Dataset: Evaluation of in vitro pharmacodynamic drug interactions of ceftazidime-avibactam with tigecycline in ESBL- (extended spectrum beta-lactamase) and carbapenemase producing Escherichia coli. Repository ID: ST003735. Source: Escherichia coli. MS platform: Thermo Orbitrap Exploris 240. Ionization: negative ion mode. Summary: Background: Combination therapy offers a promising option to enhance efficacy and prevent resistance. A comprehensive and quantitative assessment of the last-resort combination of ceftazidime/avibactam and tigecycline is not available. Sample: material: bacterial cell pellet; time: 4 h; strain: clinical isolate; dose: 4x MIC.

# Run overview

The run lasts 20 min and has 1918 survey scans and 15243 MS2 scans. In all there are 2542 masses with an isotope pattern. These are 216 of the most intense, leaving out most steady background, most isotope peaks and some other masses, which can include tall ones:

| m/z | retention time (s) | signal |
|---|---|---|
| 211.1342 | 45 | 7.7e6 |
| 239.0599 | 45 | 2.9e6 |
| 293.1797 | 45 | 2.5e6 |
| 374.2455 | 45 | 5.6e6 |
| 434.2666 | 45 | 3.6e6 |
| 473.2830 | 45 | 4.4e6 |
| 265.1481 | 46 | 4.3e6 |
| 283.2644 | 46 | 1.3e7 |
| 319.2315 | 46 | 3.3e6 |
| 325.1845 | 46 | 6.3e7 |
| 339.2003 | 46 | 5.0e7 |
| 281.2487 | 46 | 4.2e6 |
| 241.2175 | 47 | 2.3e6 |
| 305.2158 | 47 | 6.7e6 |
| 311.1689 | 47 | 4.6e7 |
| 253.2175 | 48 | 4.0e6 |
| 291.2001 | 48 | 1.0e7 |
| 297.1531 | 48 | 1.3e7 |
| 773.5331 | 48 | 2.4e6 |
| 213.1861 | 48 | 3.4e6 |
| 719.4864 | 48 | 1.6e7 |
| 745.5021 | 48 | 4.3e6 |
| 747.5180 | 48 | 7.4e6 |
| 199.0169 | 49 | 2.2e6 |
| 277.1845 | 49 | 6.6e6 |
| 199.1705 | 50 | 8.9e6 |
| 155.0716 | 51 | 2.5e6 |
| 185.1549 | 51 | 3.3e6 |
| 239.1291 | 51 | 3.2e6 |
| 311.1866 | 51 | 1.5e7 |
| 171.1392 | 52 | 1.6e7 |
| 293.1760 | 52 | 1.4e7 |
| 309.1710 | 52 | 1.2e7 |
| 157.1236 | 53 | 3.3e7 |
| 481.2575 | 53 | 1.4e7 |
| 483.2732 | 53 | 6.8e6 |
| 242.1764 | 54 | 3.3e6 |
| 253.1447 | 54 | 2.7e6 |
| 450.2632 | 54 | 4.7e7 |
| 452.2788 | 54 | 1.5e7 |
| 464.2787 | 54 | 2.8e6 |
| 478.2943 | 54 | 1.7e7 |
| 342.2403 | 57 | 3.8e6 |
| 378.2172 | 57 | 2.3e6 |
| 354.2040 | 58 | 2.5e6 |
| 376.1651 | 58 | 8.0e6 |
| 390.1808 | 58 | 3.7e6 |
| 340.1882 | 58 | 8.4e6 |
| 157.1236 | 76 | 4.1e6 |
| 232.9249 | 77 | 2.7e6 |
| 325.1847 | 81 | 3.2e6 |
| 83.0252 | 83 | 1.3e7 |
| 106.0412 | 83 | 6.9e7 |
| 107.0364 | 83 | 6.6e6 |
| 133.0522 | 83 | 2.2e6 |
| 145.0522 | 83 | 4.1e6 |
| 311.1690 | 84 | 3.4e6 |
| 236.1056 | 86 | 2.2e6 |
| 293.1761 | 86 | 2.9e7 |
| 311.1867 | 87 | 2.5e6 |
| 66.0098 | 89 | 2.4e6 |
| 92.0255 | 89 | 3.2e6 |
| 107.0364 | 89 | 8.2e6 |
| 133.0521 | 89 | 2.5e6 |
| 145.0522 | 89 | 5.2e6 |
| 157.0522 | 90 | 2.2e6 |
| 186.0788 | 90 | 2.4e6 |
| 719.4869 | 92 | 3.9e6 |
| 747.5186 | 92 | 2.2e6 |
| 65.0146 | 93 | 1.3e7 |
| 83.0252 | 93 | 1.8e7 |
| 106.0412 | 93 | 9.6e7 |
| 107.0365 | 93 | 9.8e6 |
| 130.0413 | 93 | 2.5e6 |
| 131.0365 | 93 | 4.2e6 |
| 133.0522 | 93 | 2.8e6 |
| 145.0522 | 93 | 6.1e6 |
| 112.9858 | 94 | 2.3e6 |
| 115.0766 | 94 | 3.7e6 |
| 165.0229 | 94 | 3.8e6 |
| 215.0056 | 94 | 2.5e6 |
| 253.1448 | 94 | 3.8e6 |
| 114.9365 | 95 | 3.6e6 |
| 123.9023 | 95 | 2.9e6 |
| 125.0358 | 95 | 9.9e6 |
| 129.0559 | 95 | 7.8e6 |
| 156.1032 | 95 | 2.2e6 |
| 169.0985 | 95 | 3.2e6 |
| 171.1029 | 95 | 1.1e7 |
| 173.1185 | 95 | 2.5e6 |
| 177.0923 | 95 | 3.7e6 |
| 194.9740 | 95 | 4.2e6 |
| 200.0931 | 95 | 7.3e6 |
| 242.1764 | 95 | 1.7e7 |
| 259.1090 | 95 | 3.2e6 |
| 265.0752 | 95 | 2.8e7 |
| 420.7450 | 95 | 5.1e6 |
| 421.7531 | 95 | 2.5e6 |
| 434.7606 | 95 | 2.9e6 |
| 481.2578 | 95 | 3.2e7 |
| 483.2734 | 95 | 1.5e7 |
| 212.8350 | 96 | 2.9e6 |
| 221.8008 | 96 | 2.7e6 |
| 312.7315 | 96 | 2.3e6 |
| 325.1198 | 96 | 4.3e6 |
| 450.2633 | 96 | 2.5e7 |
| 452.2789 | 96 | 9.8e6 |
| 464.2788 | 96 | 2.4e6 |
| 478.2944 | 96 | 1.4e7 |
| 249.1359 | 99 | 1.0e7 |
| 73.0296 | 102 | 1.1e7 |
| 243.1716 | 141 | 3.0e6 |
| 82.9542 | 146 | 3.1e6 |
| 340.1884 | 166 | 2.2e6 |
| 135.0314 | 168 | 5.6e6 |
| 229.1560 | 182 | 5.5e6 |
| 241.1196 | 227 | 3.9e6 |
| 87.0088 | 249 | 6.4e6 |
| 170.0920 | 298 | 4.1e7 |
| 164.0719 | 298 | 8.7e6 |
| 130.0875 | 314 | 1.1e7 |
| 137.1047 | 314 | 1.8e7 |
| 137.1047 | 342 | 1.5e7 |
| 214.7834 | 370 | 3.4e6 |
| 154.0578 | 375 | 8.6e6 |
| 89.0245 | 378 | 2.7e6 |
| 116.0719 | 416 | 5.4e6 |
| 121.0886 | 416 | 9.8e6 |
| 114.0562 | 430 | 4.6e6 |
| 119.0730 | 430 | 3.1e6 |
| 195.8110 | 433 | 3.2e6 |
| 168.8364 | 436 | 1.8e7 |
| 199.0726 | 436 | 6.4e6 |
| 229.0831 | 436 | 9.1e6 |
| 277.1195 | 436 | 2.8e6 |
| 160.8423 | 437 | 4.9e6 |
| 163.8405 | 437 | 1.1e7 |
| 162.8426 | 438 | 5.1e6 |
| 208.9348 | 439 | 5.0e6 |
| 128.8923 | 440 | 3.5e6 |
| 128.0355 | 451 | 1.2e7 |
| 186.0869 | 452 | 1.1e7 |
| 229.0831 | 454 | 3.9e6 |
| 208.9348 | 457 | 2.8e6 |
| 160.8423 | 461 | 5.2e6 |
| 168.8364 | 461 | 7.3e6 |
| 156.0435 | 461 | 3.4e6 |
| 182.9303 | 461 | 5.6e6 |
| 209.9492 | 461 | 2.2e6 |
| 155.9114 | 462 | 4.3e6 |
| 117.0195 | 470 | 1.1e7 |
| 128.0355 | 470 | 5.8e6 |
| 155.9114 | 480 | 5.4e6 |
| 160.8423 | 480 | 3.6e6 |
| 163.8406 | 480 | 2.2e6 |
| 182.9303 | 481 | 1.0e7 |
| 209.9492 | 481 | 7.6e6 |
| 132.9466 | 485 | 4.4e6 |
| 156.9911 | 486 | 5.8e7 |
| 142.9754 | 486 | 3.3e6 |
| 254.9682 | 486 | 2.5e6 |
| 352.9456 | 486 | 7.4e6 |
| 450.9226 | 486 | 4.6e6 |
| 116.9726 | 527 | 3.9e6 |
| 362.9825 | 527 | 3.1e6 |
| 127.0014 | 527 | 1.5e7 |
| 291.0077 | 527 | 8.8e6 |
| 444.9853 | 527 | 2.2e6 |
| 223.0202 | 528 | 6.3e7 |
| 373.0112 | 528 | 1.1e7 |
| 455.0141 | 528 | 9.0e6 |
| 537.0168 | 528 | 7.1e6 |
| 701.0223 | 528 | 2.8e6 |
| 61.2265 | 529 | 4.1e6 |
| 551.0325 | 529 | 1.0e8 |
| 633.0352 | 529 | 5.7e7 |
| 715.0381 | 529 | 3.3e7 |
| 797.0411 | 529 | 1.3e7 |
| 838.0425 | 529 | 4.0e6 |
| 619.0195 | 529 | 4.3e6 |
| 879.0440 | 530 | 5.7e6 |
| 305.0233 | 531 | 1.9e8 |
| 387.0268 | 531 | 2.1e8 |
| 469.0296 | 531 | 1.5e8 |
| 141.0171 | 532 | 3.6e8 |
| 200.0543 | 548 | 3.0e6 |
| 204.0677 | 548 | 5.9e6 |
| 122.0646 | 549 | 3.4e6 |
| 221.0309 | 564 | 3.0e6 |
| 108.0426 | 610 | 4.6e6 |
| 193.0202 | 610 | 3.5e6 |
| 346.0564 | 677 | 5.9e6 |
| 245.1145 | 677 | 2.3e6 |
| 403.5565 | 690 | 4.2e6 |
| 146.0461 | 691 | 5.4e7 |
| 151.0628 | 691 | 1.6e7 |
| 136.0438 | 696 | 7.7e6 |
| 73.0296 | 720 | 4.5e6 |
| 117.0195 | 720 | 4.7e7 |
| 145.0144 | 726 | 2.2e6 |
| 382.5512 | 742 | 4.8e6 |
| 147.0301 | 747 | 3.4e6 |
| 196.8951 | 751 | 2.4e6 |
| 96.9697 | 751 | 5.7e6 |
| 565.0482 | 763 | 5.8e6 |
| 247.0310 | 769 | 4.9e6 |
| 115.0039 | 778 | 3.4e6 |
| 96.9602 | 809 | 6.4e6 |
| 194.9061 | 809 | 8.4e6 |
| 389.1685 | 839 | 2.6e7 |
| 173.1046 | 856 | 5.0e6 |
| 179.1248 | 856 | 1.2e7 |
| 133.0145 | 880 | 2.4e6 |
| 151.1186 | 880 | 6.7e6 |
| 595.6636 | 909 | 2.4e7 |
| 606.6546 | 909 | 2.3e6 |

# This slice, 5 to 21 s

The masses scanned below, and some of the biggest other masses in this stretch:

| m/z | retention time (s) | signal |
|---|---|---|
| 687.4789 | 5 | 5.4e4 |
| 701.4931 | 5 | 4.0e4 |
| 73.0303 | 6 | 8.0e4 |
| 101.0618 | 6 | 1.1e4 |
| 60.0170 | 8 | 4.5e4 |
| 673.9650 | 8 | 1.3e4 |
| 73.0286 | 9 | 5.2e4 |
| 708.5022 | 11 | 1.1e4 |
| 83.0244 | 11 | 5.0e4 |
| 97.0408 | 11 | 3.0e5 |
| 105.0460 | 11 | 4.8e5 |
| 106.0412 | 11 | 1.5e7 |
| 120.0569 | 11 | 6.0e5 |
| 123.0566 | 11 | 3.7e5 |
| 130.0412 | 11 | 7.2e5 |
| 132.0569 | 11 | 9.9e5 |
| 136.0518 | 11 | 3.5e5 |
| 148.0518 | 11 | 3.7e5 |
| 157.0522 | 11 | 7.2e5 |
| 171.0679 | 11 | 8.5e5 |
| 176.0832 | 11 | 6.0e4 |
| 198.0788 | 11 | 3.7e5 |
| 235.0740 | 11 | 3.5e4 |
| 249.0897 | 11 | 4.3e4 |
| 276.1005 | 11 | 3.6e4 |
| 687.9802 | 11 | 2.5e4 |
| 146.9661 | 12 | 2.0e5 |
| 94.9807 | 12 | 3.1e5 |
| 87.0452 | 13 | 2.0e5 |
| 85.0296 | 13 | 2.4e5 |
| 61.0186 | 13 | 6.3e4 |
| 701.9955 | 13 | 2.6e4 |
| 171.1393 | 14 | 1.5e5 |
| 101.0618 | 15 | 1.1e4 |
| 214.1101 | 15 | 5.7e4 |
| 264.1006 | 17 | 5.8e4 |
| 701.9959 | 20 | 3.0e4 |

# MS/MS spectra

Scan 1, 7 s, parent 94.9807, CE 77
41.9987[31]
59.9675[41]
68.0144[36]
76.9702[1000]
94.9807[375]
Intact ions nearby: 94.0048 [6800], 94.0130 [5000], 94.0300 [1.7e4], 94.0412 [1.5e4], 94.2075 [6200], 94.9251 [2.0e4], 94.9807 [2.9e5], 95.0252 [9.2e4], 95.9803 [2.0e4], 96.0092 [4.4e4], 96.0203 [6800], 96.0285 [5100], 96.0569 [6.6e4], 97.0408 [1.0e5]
Composition CH3O3S-; not identified further. A better scan would help confirm this.
Peak assignments: 94.9807 precursor | 76.9702 CHO2S-
Candidates for CH4O3S [M-H]-, with the chance of each: Methanesulfonic acid, CS(=O)(=O)O (0.26) | C=S(=O)(O)O (0.04) | hydroxymethanesulfinic acid, O=S(O)CO (0.03) | not listed (0.67)

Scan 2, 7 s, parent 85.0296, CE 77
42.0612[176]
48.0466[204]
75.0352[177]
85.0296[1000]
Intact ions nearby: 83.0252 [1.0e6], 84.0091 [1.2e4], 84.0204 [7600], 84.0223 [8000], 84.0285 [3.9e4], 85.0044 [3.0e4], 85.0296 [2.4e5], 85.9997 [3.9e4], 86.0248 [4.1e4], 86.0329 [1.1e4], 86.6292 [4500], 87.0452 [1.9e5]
Composition C4H5O2-; not identified further.

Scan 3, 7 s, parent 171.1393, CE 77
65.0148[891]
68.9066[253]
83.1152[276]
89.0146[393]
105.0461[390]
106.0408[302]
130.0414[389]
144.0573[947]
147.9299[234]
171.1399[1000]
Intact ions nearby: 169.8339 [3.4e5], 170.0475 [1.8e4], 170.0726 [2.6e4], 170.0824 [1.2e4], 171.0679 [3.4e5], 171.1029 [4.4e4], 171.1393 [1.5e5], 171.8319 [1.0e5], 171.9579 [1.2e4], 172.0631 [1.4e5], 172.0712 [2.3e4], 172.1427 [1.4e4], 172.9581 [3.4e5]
Likely formula C10H20O2 ([M-H]-, ion C10H19O2-). Much of the strong signal is not assigned to this ion. The spectrum may be mixed.

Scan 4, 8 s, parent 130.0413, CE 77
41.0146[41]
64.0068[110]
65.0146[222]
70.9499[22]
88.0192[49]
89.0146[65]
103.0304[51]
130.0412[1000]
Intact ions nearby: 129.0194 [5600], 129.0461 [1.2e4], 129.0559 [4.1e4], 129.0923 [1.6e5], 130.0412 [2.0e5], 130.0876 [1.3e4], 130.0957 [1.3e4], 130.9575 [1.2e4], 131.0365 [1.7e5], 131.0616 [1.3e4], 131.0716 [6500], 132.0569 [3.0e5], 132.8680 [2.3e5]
Composition C7H4N3-; not identified further.
Peak assignments: 130.0412 precursor | 65.0146 C3HN2- | 64.0068 C3N2-•

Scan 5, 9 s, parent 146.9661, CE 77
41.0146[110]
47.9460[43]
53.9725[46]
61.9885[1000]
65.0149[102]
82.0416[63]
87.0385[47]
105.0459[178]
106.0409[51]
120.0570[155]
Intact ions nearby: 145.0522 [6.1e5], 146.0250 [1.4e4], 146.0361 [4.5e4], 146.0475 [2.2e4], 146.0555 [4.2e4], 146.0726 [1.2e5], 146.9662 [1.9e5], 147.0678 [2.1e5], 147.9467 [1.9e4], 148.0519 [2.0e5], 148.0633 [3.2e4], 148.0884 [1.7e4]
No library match. Formula: undetermined. The spectrum may be mixed.

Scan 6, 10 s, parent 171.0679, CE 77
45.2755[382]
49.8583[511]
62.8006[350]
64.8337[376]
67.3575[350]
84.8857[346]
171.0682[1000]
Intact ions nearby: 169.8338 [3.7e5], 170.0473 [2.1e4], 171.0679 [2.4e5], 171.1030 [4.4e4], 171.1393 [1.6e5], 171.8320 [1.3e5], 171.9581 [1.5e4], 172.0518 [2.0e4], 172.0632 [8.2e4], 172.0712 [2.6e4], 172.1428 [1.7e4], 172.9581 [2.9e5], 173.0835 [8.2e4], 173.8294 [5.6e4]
Composition C9H7N4-; not identified further. A better scan would help confirm this.

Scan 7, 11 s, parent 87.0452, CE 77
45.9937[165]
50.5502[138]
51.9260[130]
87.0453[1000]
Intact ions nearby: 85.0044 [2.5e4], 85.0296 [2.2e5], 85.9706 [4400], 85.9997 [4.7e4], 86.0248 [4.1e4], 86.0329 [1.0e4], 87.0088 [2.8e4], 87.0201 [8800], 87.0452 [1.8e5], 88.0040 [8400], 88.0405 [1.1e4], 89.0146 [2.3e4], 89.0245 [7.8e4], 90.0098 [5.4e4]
Tentative composition C4H7O2-. A better scan would help confirm this.

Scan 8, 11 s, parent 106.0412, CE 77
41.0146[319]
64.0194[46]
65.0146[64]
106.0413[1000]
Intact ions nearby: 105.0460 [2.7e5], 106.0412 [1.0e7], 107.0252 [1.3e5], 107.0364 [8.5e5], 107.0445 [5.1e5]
Likely formula C5H5N3 ([M-H]-, ion C5H4N3-).
Peak assignments: 106.0413 precursor | 65.0146 C3HN2- | 64.0194 C4H2N-
Candidates for C5H5N3 [M-H]-, with the chance of each: 5-ethynyl-1H-imidazol-2-amine, C#Cc1cnc(N)[nH]1 (0.06) | CC(CC#N)=NC#N (in silico) (0.04) | not listed (0.90)

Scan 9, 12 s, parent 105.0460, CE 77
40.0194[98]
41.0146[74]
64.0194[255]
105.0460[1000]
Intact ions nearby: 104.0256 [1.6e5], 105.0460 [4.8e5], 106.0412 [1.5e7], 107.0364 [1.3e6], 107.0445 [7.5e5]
Composition C6H5N2-; not identified further.
Peak assignments: 105.0460 precursor | 64.0194 C4H2N- | 40.0194 C2H2N-

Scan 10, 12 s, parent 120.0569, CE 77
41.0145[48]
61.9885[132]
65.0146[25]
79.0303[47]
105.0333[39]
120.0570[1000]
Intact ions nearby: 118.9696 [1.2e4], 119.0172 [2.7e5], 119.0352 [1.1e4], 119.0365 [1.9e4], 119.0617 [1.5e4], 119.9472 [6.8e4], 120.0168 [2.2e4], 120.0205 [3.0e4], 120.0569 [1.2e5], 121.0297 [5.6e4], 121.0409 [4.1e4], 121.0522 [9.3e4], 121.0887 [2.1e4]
Composition C6H6N3-; not identified further. The spectrum may be mixed.
Peak assignments: 120.0570 precursor | 105.0333 C5H3N3-• | 79.0303 C4H3N2- | 65.0146 C3HN2-

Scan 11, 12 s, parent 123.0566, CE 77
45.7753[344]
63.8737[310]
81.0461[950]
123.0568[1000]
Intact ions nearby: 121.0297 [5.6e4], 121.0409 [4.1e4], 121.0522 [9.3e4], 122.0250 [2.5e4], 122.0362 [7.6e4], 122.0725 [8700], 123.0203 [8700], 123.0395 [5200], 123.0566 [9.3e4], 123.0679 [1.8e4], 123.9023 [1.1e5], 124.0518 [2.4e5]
Likely formula C6H8N2O ([M-H]-, ion C6H7N2O-). A better scan would help confirm this.
Peak assignments: 123.0568 precursor | 81.0461 C4H5N2-

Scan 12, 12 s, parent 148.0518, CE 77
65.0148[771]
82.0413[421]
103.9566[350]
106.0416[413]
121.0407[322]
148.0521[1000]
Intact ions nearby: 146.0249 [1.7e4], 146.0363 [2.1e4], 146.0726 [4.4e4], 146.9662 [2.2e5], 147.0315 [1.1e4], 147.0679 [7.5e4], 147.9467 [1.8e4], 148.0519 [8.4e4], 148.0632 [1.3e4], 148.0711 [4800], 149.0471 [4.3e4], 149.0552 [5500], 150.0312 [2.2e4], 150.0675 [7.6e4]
Likely formula C7H7N3O ([M-H]-, ion C7H6N3O-).
Peak assignments: 148.0521 precursor | 121.0407 C6H5N2O- | 106.0416 C5H4N3- | 82.0413 C3H4N3- | 65.0148 C3HN2-
Candidates for C7H7N3O [M-H]-, with the chance of each: 5-methyl-1H-pyrazolo[1,5-a]pyrimidin-7-one, Cc1cc(=O)n2[nH]ccc2n1 (0.09) | 4-amino-6-methyl-2-oxo-1H-pyridine-3-carbonitrile, Cc1cc(N)c(C#N)c(=O)[nH]1 (0.03) | not listed (0.88)

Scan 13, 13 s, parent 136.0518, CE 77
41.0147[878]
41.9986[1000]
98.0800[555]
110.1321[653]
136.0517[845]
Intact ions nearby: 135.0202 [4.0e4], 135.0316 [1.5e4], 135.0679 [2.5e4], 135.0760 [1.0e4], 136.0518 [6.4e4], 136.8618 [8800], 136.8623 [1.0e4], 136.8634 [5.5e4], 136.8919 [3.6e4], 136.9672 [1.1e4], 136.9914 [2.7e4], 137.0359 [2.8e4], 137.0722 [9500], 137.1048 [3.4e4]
Likely formula C6H7N3O ([M-H]-, ion C6H6N3O-).
Peak assignments: 136.0517 precursor | 41.9986 CNO-
Candidates for C6H7N3O [M-H]-, with the chance of each: isoniazid, NNC(=O)c1ccncc1 (0.48) | 3,5,6,7a-tetrahydropyrrolo[3,4-d]pyrimidin-7-one, O=C1NCC2=CNC=NC12 (0.07) | 6-methylidene-1H-pyridazine-3-carboxamide, C=C1C=CC(C(N)=O)=NN1 (0.04) | not listed (0.41)

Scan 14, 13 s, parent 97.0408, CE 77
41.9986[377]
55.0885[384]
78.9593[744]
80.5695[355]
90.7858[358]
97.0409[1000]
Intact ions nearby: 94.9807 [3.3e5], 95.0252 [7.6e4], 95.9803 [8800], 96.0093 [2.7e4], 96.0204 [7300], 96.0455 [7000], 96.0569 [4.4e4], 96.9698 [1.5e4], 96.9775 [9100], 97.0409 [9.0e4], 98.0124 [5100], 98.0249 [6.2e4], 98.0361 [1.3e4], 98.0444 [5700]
Tentative composition C4H5N2O-. Much of the strong signal is not assigned to this ion.

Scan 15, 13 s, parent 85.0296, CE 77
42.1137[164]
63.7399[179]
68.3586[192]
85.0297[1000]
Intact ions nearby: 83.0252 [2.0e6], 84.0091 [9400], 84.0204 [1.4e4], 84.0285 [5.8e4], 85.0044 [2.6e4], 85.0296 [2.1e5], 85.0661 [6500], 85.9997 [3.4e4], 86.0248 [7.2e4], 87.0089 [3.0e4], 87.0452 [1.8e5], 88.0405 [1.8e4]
Tentative composition C4H5O2-. A better scan would help confirm this.

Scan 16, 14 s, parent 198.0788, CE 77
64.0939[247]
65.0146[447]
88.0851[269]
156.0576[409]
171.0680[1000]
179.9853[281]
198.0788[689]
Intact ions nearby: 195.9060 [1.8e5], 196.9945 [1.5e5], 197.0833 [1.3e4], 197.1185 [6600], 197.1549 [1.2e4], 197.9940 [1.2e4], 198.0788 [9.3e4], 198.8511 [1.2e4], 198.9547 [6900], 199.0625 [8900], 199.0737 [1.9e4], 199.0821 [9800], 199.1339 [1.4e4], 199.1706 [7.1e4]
Likely formula C10H9N5 ([M-H]-, ion C10H8N5-).
Peak assignments: 198.0788 precursor | 171.0680 C9H7N4- | 156.0576 C9H6N3- | 65.0146 C3HN2-

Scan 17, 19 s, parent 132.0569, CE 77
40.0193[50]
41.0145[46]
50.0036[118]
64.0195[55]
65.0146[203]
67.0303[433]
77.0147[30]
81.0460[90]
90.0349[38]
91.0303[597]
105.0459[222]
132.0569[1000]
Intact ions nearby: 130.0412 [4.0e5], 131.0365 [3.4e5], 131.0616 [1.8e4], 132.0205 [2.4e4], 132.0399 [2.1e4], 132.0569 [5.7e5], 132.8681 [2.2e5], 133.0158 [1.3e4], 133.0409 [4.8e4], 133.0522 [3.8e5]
Composition C7H6N3-; not identified further.
Peak assignments: 132.0569 precursor | 105.0459 C6H5N2- | 91.0303 C5H3N2- | 90.0349 C6H4N- | 77.0147 C4HN2- | 67.0303 C3H3N2- | 65.0146 C3HN2- | 64.0195 C4H2N- | 50.0036 C3N- | 40.0193 C2H2N-

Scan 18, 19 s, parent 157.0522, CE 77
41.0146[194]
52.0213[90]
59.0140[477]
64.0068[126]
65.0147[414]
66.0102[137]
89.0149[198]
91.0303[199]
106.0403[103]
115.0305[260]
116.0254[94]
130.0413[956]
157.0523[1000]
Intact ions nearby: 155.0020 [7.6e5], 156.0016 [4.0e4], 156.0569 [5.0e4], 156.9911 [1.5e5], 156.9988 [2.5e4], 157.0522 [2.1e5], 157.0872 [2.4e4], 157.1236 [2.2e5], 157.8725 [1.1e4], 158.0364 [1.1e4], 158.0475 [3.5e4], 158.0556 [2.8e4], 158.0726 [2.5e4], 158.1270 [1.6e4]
Likely formula C8H6N4 ([M-H]-, ion C8H5N4-).
Peak assignments: 157.0523 precursor | 130.0413 C7H4N3- | 91.0303 C5H3N2- | 65.0147 C3HN2- | 64.0068 C3N2-•
Candidates for C8H6N4 [M-H]-, with the chance of each: [3-(cyanoamino)phenyl]cyanamide, N#CNc1cccc(NC#N)c1 (0.26) | 1H-benzimidazol-2-ylcyanamide, N#CNc1nc2ccccc2[nH]1 (0.11) | 2-amino-3H-benzimidazole-5-carbonitrile, N#Cc1ccc2nc(N)[nH]c2c1 (0.04) | [2-(cyanoamino)phenyl]cyanamide, N#CNc1ccccc1NC#N (0.04) | not listed (0.55)

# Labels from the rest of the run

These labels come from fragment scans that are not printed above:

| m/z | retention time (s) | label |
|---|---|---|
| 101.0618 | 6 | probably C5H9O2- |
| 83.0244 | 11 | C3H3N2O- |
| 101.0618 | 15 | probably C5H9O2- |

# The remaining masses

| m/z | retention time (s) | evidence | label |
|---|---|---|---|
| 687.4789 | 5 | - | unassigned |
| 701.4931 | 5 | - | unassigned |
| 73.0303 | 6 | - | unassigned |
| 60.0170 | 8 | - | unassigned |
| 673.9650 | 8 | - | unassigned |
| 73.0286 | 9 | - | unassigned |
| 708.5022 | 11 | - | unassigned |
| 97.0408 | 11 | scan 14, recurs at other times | tentatively C4H5N2O- (the spectrum may be mixed) (perhaps background, or a peak's tail) |
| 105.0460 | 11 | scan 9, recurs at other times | C6H5N2- (perhaps background, or a peak's tail) |
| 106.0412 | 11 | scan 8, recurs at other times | probably C5H5N3 [M-H]- (perhaps background, or a peak's tail) |
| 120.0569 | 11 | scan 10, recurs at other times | C6H6N3- (the spectrum may be mixed) (perhaps background, or a peak's tail) |
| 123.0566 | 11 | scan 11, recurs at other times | probably C6H8N2O [M-H]- (perhaps background, or a peak's tail) |
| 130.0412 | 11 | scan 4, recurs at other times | C7H4N3- (perhaps background, or a peak's tail) |
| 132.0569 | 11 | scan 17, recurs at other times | C7H6N3- (perhaps background, or a peak's tail) |
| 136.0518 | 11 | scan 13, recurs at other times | probably C6H7N3O [M-H]- (perhaps background, or a peak's tail) |
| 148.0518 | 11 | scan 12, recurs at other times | probably C7H7N3O [M-H]- (perhaps background, or a peak's tail) |
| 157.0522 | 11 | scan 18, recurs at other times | probably C8H6N4 [M-H]- (perhaps background, or a peak's tail) |
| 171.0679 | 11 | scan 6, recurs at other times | probably C9H7N4- (perhaps background, or a peak's tail) |
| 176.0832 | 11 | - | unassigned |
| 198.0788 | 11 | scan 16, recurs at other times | probably C10H9N5 [M-H]- (perhaps background, or a peak's tail) |
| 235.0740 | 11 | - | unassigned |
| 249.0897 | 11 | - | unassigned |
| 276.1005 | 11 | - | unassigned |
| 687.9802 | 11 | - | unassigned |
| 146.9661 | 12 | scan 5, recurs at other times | unassigned (perhaps background, or a peak's tail) |
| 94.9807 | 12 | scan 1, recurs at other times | probably CH3O3S- (perhaps background, or a peak's tail) |
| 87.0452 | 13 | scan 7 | tentatively C4H7O2- |
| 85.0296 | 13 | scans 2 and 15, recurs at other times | probably C4H5O2- (perhaps background, or a peak's tail) |
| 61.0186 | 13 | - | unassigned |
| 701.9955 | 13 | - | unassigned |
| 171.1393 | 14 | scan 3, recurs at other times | probably C10H20O2 [M-H]- (the spectrum may be mixed) (perhaps background, or a peak's tail) |
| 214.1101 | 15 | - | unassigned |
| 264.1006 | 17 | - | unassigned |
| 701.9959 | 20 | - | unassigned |